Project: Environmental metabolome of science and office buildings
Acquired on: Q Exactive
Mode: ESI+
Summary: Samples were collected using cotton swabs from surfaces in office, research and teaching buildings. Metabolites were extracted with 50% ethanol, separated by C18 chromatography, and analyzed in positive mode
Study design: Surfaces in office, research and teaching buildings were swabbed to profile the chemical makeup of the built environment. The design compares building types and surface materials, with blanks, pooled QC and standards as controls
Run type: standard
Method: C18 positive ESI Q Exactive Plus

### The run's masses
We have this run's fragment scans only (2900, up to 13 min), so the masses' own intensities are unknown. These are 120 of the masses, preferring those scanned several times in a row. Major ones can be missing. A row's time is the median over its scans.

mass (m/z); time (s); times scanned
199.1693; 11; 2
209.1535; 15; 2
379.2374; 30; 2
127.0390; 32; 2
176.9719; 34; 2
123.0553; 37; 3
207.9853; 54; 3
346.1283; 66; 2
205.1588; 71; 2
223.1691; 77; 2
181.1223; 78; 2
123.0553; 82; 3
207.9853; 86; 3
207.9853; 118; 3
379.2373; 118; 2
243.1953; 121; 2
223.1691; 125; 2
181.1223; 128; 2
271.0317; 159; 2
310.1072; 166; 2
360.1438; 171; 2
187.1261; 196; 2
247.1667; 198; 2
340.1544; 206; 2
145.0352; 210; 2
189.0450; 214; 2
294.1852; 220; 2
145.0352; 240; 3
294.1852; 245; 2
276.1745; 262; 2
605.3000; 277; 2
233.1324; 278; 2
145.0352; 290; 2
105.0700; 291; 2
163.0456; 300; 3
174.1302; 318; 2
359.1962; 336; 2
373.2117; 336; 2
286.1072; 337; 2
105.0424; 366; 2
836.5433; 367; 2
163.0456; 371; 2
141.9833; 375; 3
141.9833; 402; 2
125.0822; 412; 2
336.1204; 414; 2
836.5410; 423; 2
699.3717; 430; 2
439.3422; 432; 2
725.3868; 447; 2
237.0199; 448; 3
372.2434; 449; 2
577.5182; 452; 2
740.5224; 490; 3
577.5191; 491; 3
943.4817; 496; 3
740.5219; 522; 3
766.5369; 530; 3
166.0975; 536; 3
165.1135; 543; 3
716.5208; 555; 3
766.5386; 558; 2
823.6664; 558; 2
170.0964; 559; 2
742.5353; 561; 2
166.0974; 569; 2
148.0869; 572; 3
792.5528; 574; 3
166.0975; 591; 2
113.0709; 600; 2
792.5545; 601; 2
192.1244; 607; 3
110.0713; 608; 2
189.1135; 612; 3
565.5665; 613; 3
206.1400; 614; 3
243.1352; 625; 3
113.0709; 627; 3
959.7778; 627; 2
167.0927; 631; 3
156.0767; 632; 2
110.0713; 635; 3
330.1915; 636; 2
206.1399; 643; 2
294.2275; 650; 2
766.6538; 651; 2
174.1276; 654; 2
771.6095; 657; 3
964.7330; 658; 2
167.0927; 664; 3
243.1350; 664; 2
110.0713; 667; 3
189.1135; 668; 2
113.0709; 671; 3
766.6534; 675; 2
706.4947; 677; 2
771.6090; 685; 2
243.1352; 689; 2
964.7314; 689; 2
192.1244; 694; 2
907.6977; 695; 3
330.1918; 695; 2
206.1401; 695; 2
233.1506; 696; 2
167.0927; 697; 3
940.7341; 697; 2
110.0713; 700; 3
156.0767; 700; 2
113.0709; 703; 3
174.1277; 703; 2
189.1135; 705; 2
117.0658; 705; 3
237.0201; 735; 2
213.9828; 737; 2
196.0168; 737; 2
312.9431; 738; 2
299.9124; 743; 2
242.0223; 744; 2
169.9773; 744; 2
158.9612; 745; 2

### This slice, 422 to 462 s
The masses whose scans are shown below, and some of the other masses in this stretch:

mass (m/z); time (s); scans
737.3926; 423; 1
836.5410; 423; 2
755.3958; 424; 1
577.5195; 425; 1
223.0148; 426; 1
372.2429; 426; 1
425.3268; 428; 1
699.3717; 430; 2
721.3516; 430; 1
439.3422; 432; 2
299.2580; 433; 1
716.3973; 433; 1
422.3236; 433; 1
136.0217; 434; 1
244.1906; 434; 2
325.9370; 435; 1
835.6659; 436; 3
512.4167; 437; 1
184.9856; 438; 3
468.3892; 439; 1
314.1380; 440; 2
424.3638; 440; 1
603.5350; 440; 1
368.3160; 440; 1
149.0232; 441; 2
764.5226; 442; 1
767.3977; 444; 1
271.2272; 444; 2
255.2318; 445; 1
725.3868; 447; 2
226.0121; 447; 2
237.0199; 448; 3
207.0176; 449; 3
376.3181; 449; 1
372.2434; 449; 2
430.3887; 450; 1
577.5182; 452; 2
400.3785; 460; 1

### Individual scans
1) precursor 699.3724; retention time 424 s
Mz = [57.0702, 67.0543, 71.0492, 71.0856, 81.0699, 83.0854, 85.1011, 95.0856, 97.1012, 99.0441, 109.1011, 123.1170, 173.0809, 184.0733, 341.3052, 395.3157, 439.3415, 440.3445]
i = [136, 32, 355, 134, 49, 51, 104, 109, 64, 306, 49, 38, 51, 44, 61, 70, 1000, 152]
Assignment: Tentatively the lipid PI 23:1;O (C32H59O14P, [M+H]+). Confidence 0.64.
Assigned peaks: 57.0702 = C4H9+ | 71.0492 = C4H7O+ | 71.0856 = C5H11+ | 81.0699 = C6H9+ | 83.0854 = C6H11+ | 85.1011 = C6H13+ | 95.0856 = C7H11+ | 97.1012 = C7H13+ | 99.0441 = C5H7O2+ | 109.1011 = C8H13+ | 173.0809 = C8H13O4+ | 341.3052 = C21H41O3+ | 395.3157 = C24H43O4+ | 439.3415 = C26H47O5+

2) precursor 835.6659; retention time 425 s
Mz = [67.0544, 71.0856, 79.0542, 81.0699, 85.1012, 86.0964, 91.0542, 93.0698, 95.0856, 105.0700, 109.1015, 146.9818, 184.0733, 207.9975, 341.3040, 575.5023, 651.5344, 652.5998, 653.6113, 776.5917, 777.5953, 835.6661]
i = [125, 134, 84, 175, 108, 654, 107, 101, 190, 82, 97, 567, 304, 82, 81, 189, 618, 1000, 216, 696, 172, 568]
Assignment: Probably SM 42:2;O2, C47H93N2O6P, as [M+Na]+. Confidence 0.89.
Assigned peaks: 67.0544 = C5H7+ | 71.0856 = C5H11+ | 79.0542 = C6H7+ | 81.0699 = C6H9+ | 85.1012 = C6H13+ | 86.0964 = C5H12N+ | 91.0542 = C7H7+ | 93.0698 = C7H9+ | 95.0856 = C7H11+ | 105.0700 = C8H9+ | 109.1015 = C8H13+ | 146.9818 = C2H5NaO4P+ | 207.9975 = C3H8NNaO6P+ | 341.3040 = C21H41O3+ | 652.5998 = C42H79NNaO2+ | 776.5917 = C44H84NNaO6P+ (C3H9N lost) | 835.6661 = precursor

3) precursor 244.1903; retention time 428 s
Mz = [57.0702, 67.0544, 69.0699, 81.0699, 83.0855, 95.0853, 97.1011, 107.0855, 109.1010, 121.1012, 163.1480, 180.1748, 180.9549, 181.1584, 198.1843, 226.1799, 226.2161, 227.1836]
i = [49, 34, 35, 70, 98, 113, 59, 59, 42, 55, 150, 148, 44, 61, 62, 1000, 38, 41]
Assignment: C13H26NO3+; most likely C13H25NO3 as [M+H]+. No structure assigned. Confidence 0.97.
Possible structures for C13H25NO3 [M+H]+ (probability): 13-amino-13-oxotridecanoic acid, NC(=O)CCCCCCCCCCCC(=O)O (in silico): 0.21 | something else: 0.79
Assigned peaks: 57.0702 = C4H9+ | 81.0699 = C6H9+ | 83.0855 = C6H11+ | 95.0853 = C7H11+ | 97.1011 = C7H13+ | 107.0855 = C8H11+ | 109.1010 = C8H13+ | 121.1012 = C9H13+ | 163.1480 = C12H19+ | 180.1748 = C12H22N+ (CH2O2 + H2O lost) | 181.1584 = C12H21O+ (CH5NO2 lost) | 198.1843 = C12H24NO+ (CH2O2 lost) | 226.1799 = C13H24NO2+ (H2O lost)

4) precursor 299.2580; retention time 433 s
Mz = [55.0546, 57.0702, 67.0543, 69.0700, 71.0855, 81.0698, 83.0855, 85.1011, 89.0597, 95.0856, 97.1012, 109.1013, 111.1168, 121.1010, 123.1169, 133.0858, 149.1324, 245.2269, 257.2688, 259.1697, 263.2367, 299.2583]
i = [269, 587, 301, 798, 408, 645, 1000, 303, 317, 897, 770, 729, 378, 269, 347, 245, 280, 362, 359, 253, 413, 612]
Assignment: Composition C18H35O3+; not identified further. Confidence 1.00.
Assigned peaks: 55.0546 = C4H7+ | 57.0702 = C4H9+ | 67.0543 = C5H7+ | 69.0700 = C5H9+ | 71.0855 = C5H11+ | 81.0698 = C6H9+ | 83.0855 = C6H11+ | 85.1011 = C6H13+ | 95.0856 = C7H11+ | 97.1012 = C7H13+ | 109.1013 = C8H13+ | 111.1168 = C8H15+ | 121.1010 = C9H13+ | 123.1169 = C9H15+ | 149.1324 = C11H17+ | 245.2269 = C18H29+ (3 H2O lost) | 263.2367 = C18H31O+ (2 H2O lost) | 299.2583 = precursor

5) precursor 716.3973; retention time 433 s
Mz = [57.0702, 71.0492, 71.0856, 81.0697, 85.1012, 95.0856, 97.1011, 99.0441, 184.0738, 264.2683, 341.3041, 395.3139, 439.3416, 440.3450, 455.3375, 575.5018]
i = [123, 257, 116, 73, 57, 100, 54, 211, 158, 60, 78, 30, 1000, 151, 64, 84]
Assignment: Appears at about the same time as scan 1, and the two masses fit one molecule, C32H59O14P, as [M+H]+ there and [M+NH4]+ here. Tentatively the lipid PI 23:1;O (C32H59O14P, [M+NH4]+). This ion alone may not settle the call. Confidence 0.66.
Assigned peaks: 57.0702 = C4H9+ | 71.0492 = C4H7O+ | 71.0856 = C5H11+ | 81.0697 = C6H9+ | 85.1012 = C6H13+ | 95.0856 = C7H11+ | 97.1011 = C7H13+ | 99.0441 = C5H7O2+ | 184.0738 = C5H15NO4P+ | 264.2683 = C18H34N+ | 341.3041 = C21H41O3+ | 439.3416 = C26H47O5+ | 455.3375 = C26H47O6+

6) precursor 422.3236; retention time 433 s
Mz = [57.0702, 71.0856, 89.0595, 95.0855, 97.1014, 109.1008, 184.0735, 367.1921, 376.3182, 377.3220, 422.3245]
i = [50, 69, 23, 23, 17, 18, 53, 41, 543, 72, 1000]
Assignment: Losses from the precursor: CH2O2 to 376.3182. By mass alone: 71.0856 C5H11+, 57.0702 C4H9+. Ranked ion formulas (unconfirmed): C23H45NNaO4+, score 0.11. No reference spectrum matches.

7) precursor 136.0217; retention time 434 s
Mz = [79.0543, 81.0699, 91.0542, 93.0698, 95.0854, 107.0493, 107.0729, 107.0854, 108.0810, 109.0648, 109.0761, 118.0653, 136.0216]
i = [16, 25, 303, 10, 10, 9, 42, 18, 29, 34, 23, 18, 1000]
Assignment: Tentative composition C7H6NS+. This spectrum alone may not be enough to confirm it.

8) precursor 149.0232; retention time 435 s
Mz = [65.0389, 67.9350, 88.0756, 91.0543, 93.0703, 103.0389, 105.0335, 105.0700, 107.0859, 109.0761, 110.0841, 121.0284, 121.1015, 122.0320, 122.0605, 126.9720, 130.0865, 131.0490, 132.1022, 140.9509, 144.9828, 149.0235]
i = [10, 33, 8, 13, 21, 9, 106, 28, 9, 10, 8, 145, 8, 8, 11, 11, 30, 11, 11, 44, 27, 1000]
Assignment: Composition C8H5O3+; not identified further. Confidence 0.99.
Assigned peaks: 65.0389 = C5H5+ (C3O3 lost) | 105.0335 = C7H5O+ (CO2 lost) | 121.0284 = C7H5O2+ (CO lost) | 149.0235 = precursor

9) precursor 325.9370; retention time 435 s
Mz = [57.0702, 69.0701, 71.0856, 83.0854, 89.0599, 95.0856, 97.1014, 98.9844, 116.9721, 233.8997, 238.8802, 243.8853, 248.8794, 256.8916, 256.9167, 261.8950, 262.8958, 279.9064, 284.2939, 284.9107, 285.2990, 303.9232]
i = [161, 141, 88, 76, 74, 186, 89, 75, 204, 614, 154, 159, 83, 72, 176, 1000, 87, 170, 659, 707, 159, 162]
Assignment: Likely inorganic or metal-containing ion. Confidence 0.80.

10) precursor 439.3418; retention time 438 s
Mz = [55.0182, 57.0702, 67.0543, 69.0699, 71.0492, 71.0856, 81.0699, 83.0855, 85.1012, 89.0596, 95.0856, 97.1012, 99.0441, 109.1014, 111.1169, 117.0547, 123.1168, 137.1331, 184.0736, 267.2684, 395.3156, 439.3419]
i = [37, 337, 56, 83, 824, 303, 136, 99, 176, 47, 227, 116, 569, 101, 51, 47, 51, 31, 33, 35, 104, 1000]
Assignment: Composition C26H47O5+; not identified further. Confidence 0.97.
Assigned peaks: 55.0182 = C3H3O+ | 57.0702 = C4H9+ | 67.0543 = C5H7+ | 69.0699 = C5H9+ | 71.0492 = C4H7O+ | 71.0856 = C5H11+ | 81.0699 = C6H9+ | 83.0855 = C6H11+ | 85.1012 = C6H13+ | 95.0856 = C7H11+ | 97.1012 = C7H13+ | 99.0441 = C5H7O2+ | 109.1014 = C8H13+ | 111.1169 = C8H15+ | 117.0547 = C5H9O3+ | 123.1168 = C9H15+ | 267.2684 = C18H35O+ | 395.3156 = C24H43O4+ (C2H4O lost) | 439.3419 = precursor

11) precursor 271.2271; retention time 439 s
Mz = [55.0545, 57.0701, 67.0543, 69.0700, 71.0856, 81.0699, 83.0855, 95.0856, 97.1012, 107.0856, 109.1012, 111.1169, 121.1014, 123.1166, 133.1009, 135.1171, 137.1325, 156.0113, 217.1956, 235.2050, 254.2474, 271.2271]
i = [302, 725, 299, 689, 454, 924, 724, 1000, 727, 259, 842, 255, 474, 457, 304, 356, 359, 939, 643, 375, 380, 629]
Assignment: Composition C16H31O3+; not identified further. Confidence 0.98.
Assigned peaks: 55.0545 = C4H7+ | 57.0701 = C4H9+ | 67.0543 = C5H7+ | 69.0700 = C5H9+ | 71.0856 = C5H11+ | 81.0699 = C6H9+ | 83.0855 = C6H11+ | 95.0856 = C7H11+ | 97.1012 = C7H13+ | 107.0856 = C8H11+ | 109.1012 = C8H13+ | 111.1169 = C8H15+ | 121.1014 = C9H13+ | 123.1166 = C9H15+ | 133.1009 = C10H13+ | 135.1171 = C10H15+ | 137.1325 = C10H17+ | 217.1956 = C16H25+ (3 H2O lost) | 235.2050 = C16H27O+ (2 H2O lost) | 271.2271 = precursor

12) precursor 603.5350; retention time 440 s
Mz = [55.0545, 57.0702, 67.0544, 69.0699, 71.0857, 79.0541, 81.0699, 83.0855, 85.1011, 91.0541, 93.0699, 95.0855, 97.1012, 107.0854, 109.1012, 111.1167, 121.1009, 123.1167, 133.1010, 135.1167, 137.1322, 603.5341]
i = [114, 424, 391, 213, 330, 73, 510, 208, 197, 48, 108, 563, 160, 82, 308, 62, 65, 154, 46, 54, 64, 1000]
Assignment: C39H71O4+; most likely C39H72O5 as [M+H-H2O]+. No structure assigned. Confidence 0.91.
Assigned peaks: 55.0545 = C4H7+ | 57.0702 = C4H9+ | 67.0544 = C5H7+ | 69.0699 = C5H9+ | 71.0857 = C5H11+ | 79.0541 = C6H7+ | 81.0699 = C6H9+ | 83.0855 = C6H11+ | 85.1011 = C6H13+ | 91.0541 = C7H7+ | 93.0699 = C7H9+ | 95.0855 = C7H11+ | 97.1012 = C7H13+ | 107.0854 = C8H11+ | 109.1012 = C8H13+ | 111.1167 = C8H15+ | 121.1009 = C9H13+ | 123.1167 = C9H15+ | 133.1010 = C10H13+ | 135.1167 = C10H15+ | 137.1322 = C10H17+ | 603.5341 = precursor

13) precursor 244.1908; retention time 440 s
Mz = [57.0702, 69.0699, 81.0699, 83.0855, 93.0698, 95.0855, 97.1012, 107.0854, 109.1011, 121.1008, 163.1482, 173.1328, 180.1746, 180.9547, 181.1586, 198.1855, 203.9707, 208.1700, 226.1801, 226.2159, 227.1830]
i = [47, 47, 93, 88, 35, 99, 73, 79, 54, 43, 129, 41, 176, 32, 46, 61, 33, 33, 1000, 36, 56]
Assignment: C13H26NO3+; most likely C13H25NO3 as [M+H]+. No structure assigned. Confidence 0.97. Class: Fatty Acyls.
Possible structures for C13H25NO3 [M+H]+ (probability): 13-amino-13-oxotridecanoic acid, NC(=O)CCCCCCCCCCCC(=O)O (in silico): 0.21 | something else: 0.79
Assigned peaks: 57.0702 = C4H9+ | 69.0699 = C5H9+ | 81.0699 = C6H9+ | 83.0855 = C6H11+ | 95.0855 = C7H11+ | 97.1012 = C7H13+ | 107.0854 = C8H11+ | 109.1011 = C8H13+ | 121.1008 = C9H13+ | 163.1482 = C12H19+ | 173.1328 = C13H17+ | 180.1746 = C12H22N+ (CH2O2 + H2O lost) | 181.1586 = C12H21O+ (CH5NO2 lost) | 198.1855 = C12H24NO+ (CH2O2 lost) | 226.1801 = C13H24NO2+ (H2O lost)

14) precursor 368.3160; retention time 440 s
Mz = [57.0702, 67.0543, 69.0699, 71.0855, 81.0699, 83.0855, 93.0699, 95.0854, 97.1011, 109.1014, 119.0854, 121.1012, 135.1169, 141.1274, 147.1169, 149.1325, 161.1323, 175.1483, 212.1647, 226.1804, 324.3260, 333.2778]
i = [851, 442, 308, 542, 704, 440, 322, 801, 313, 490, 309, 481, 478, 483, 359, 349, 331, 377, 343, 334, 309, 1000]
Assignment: C22H42NO3+; most likely C22H41NO3 as [M+H]+. No structure assigned. Confidence 0.74.
Assigned peaks: 57.0702 = C4H9+ | 67.0543 = C5H7+ | 69.0699 = C5H9+ | 71.0855 = C5H11+ | 81.0699 = C6H9+ | 83.0855 = C6H11+ | 93.0699 = C7H9+ | 95.0854 = C7H11+ | 97.1011 = C7H13+ | 109.1014 = C8H13+ | 119.0854 = C9H11+ | 121.1012 = C9H13+ | 135.1169 = C10H15+ | 141.1274 = C9H17O+ | 147.1169 = C11H15+ | 149.1325 = C11H17+ | 161.1323 = C12H17+ | 175.1483 = C13H19+ | 212.1647 = C12H22NO2+ | 226.1804 = C13H24NO2+ | 324.3260 = C21H42NO+ (CO2 lost) | 333.2778 = C22H37O2+ (H2O + NH3 lost)

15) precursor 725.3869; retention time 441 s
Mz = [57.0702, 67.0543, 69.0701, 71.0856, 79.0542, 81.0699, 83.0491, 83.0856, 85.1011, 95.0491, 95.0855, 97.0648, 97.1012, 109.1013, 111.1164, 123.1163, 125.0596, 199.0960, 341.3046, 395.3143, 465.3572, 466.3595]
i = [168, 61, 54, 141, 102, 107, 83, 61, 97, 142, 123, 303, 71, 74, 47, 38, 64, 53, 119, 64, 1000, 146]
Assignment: Tentative composition C34H62O14P+. This ion alone may not settle the call. Confidence 0.77.
Assigned peaks: 57.0702 = C4H9+ | 67.0543 = C5H7+ | 69.0701 = C5H9+ | 71.0856 = C5H11+ | 79.0542 = C6H7+ | 81.0699 = C6H9+ | 83.0491 = C5H7O+ | 83.0856 = C6H11+ | 85.1011 = C6H13+ | 95.0491 = C6H7O+ | 95.0855 = C7H11+ | 97.0648 = C6H9O+ | 97.1012 = C7H13+ | 109.1013 = C8H13+ | 111.1164 = C8H15+ | 125.0596 = C7H9O2+ | 199.0960 = C10H15O4+ | 341.3046 = C21H41O3+ | 395.3143 = C24H43O4+ | 465.3572 = C28H49O5+

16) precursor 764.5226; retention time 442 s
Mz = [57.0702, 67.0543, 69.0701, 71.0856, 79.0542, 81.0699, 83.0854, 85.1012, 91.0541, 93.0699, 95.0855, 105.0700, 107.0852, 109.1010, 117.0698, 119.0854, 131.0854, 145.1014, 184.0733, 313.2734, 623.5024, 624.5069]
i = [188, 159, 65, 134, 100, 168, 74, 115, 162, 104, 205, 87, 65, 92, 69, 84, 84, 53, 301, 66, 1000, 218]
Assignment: Composition C43H75NO8P+; not identified further. Confidence 1.00. Class: Glycerophospholipids.
Assigned peaks: 57.0702 = C4H9+ | 67.0543 = C5H7+ | 69.0701 = C5H9+ | 71.0856 = C5H11+ | 79.0542 = C6H7+ | 81.0699 = C6H9+ | 83.0854 = C6H11+ | 85.1012 = C6H13+ | 91.0541 = C7H7+ | 93.0699 = C7H9+ | 95.0855 = C7H11+ | 105.0700 = C8H9+ | 107.0852 = C8H11+ | 109.1010 = C8H13+ | 117.0698 = C9H9+ | 119.0854 = C9H11+ | 131.0854 = C10H11+ | 145.1014 = C11H13+ | 184.0733 = C5H15NO4P+ | 313.2734 = C19H37O3+ | 623.5024 = C41H67O4+

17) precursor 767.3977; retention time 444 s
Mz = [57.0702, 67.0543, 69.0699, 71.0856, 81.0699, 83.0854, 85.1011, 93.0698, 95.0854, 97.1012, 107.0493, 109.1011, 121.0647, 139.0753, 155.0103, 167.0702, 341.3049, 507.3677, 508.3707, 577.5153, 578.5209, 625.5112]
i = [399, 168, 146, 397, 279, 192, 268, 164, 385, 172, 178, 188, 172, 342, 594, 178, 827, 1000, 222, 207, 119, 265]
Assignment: By mass alone: 167.0702 C9H11O3+, 139.0753 C8H11O2+, 121.0647 C8H9O+, 109.1011 C8H13+, 107.0493 C7H7O+, 97.1012 C7H13+, 95.0854 C7H11+, 93.0698 C7H9+, 85.1011 C6H13+, 83.0854 C6H11+, 81.0699 C6H9+, 71.0856 C5H11+, 69.0699 C5H9+, 67.0543 C5H7+, 57.0702 C4H9+. Formula: undetermined. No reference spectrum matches.

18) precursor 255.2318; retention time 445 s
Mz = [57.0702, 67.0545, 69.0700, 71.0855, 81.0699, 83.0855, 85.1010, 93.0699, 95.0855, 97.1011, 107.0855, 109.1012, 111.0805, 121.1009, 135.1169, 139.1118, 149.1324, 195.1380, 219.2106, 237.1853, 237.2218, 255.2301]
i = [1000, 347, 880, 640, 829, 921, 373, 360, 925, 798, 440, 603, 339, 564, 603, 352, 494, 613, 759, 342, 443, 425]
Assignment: Composition C16H31O2+; not identified further. Confidence 1.00. Class: Fatty Acyls.
Assigned peaks: 57.0702 = C4H9+ | 67.0545 = C5H7+ | 69.0700 = C5H9+ | 71.0855 = C5H11+ | 81.0699 = C6H9+ | 83.0855 = C6H11+ | 85.1010 = C6H13+ | 93.0699 = C7H9+ | 95.0855 = C7H11+ | 97.1011 = C7H13+ | 107.0855 = C8H11+ | 109.1012 = C8H13+ | 111.0805 = C7H11O+ | 121.1009 = C9H13+ | 135.1169 = C10H15+ | 139.1118 = C9H15O+ | 219.2106 = C16H27+ (2 H2O lost) | 237.2218 = C16H29O+ (H2O lost) | 255.2301 = precursor

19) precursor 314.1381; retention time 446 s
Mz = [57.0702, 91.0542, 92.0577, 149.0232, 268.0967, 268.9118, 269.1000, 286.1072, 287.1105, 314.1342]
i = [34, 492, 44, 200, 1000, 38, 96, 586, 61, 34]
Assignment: Likely Coumarin 314, CCOC(=O)c1cc2cc3c4c(c2oc1=O)CCCN4CCC3 or a close isomer (C18H19NO4, [M+H]+). Confidence 0.86. Class: Coumarins and derivatives.
Possible structures for C18H19NO4 [M+H]+ (probability): Coumarin 314, CCOC(=O)c1cc2cc3c4c(c2oc1=O)CCCN4CCC3: 0.44 | something else: 0.56
Assigned peaks: 91.0542 = C7H7+ | 149.0232 = C8H5O3+ | 268.0967 = C16H14NO3+ (C2H6O lost) | 286.1072 = C16H16NO4+ (C2H4 lost)

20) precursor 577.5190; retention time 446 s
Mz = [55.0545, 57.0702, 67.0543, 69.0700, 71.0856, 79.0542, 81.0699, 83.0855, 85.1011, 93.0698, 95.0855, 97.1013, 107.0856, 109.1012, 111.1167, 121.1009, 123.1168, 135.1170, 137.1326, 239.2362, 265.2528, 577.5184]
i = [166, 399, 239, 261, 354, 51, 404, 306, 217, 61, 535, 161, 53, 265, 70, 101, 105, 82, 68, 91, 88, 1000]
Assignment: Composition C37H69O4+; not identified further. Confidence 1.00. Class: Glycerolipids.
Assigned peaks: 55.0545 = C4H7+ | 57.0702 = C4H9+ | 67.0543 = C5H7+ | 69.0700 = C5H9+ | 71.0856 = C5H11+ | 79.0542 = C6H7+ | 81.0699 = C6H9+ | 83.0855 = C6H11+ | 85.1011 = C6H13+ | 93.0698 = C7H9+ | 95.0855 = C7H11+ | 97.1013 = C7H13+ | 107.0856 = C8H11+ | 109.1012 = C8H13+ | 111.1167 = C8H15+ | 121.1009 = C9H13+ | 123.1168 = C9H15+ | 135.1170 = C10H15+ | 137.1326 = C10H17+ | 239.2362 = C16H31O+ | 265.2528 = C18H33O+ | 577.5184 = precursor

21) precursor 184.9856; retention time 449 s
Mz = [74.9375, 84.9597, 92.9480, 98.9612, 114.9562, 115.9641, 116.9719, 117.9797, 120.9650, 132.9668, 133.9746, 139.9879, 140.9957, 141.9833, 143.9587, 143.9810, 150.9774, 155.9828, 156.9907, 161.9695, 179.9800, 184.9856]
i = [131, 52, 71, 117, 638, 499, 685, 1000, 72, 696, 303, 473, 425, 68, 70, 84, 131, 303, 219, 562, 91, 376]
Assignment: Likely inorganic or metal-containing ion. Confidence 0.80.

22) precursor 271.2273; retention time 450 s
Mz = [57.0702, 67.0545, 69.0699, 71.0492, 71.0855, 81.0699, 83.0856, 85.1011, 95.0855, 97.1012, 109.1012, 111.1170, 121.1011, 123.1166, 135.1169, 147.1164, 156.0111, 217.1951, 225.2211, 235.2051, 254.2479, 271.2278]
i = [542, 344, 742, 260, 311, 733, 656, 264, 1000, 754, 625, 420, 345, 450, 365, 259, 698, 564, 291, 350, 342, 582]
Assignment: Level 3: related to the [M+H-H2O]+ ion of 9,10-Dihydroxystearic acid, CCCCCCCCC(O)C(O)CCCCCCCC(=O)O, with -C2H4 (-28.0313 Da). That gives C16H31O3+. The link is tentative.
Assigned peaks: 57.0702 = C4H9+ | 67.0545 = C5H7+ | 69.0699 = C5H9+ | 71.0855 = C5H11+ | 81.0699 = C6H9+ | 83.0856 = C6H11+ | 85.1011 = C6H13+ | 95.0855 = C7H11+ | 97.1012 = C7H13+ | 109.1012 = C8H13+ | 111.1170 = C8H15+ | 123.1166 = C9H15+ | 147.1164 = C11H15+ | 217.1951 = C16H25+ (3 H2O lost) | 225.2211 = C15H29O+ (CH2O2 lost) | 235.2051 = C16H27O+ (2 H2O lost) | 271.2278 = precursor

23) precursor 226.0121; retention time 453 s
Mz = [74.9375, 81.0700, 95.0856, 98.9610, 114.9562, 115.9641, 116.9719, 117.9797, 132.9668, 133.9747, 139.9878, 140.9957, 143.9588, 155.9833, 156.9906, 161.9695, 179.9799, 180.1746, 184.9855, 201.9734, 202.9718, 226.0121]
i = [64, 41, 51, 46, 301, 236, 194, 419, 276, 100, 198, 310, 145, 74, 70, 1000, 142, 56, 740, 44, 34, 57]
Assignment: Likely inorganic or metal-containing ion. Confidence 0.80.

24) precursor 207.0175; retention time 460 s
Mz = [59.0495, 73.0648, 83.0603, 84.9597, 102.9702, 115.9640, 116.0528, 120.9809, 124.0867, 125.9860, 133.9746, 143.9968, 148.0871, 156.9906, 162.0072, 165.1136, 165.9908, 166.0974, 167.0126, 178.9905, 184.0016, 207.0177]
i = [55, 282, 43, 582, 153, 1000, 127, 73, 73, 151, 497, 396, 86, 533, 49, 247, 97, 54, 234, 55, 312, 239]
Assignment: By mass alone: 59.0495 C3H7O+. Formula: undetermined. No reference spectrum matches.

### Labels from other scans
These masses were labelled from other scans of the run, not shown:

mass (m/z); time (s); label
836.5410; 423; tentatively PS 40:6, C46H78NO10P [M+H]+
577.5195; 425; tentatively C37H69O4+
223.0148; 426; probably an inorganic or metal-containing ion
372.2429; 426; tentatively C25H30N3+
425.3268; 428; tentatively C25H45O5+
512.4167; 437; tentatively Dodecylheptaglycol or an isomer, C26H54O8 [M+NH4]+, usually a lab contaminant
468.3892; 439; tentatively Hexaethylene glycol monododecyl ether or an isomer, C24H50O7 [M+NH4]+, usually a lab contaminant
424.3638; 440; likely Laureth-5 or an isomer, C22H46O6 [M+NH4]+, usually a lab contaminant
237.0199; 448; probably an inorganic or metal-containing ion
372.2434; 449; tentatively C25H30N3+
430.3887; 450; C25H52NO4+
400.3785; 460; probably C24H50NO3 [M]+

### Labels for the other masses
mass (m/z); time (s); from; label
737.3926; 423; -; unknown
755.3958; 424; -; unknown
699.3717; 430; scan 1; tentatively PI 23:1;O, C32H59O14P [M+H]+
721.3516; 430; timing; probably [M+Na]+ of the molecule that gives 699.3717 (tentatively PI 23:1;O)
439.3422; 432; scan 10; C26H47O5+
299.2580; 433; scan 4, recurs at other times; C18H35O3+ (perhaps background, or a peak's tail)
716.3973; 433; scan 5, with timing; probably [M+NH4]+ of the molecule that gives 699.3717 (tentatively PI 23:1;O)
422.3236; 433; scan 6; unknown
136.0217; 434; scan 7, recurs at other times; tentatively C7H6NS+ (perhaps background, or a peak's tail)
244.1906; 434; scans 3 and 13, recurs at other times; probably C13H25NO3 [M+H]+ (perhaps background, or a peak's tail)
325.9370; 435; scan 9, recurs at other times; probably an inorganic or metal-containing ion (perhaps background, or a peak's tail)
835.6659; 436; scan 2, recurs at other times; likely SM 42:2;O2, C47H93N2O6P [M+Na]+ (perhaps background, or a peak's tail)
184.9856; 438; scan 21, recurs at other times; probably an inorganic or metal-containing ion (perhaps background, or a peak's tail)
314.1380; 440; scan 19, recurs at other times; likely Coumarin 314 or an isomer, C18H19NO4 [M+H]+, usually a lab contaminant (perhaps background, or a peak's tail)
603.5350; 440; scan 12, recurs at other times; probably C39H72O5 [M+H-H2O]+ (perhaps background, or a peak's tail)
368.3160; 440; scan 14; probably C22H41NO3 [M+H]+
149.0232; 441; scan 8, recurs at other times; C8H5O3+ (perhaps background, or a peak's tail)
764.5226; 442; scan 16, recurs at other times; C43H75NO8P+ (perhaps background, or a peak's tail)
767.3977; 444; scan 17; unknown
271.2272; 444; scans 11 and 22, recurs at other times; C16H31O3+ (perhaps background, or a peak's tail)
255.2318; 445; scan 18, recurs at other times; C16H31O2+ (perhaps background, or a peak's tail)
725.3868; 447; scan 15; tentatively C34H62O14P+
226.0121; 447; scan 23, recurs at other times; probably an inorganic or metal-containing ion (perhaps background, or a peak's tail)
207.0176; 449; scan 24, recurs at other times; unknown (perhaps background, or a peak's tail)
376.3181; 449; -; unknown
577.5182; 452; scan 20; C37H69O4+

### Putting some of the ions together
- At 430 s, 3 masses probably come from one molecule, tentatively PI 23:1;O (C32H59O14P): 699.3717 [M+H]+, 721.3516 [M+Na]+ and 716.3973 [M+NH4]+.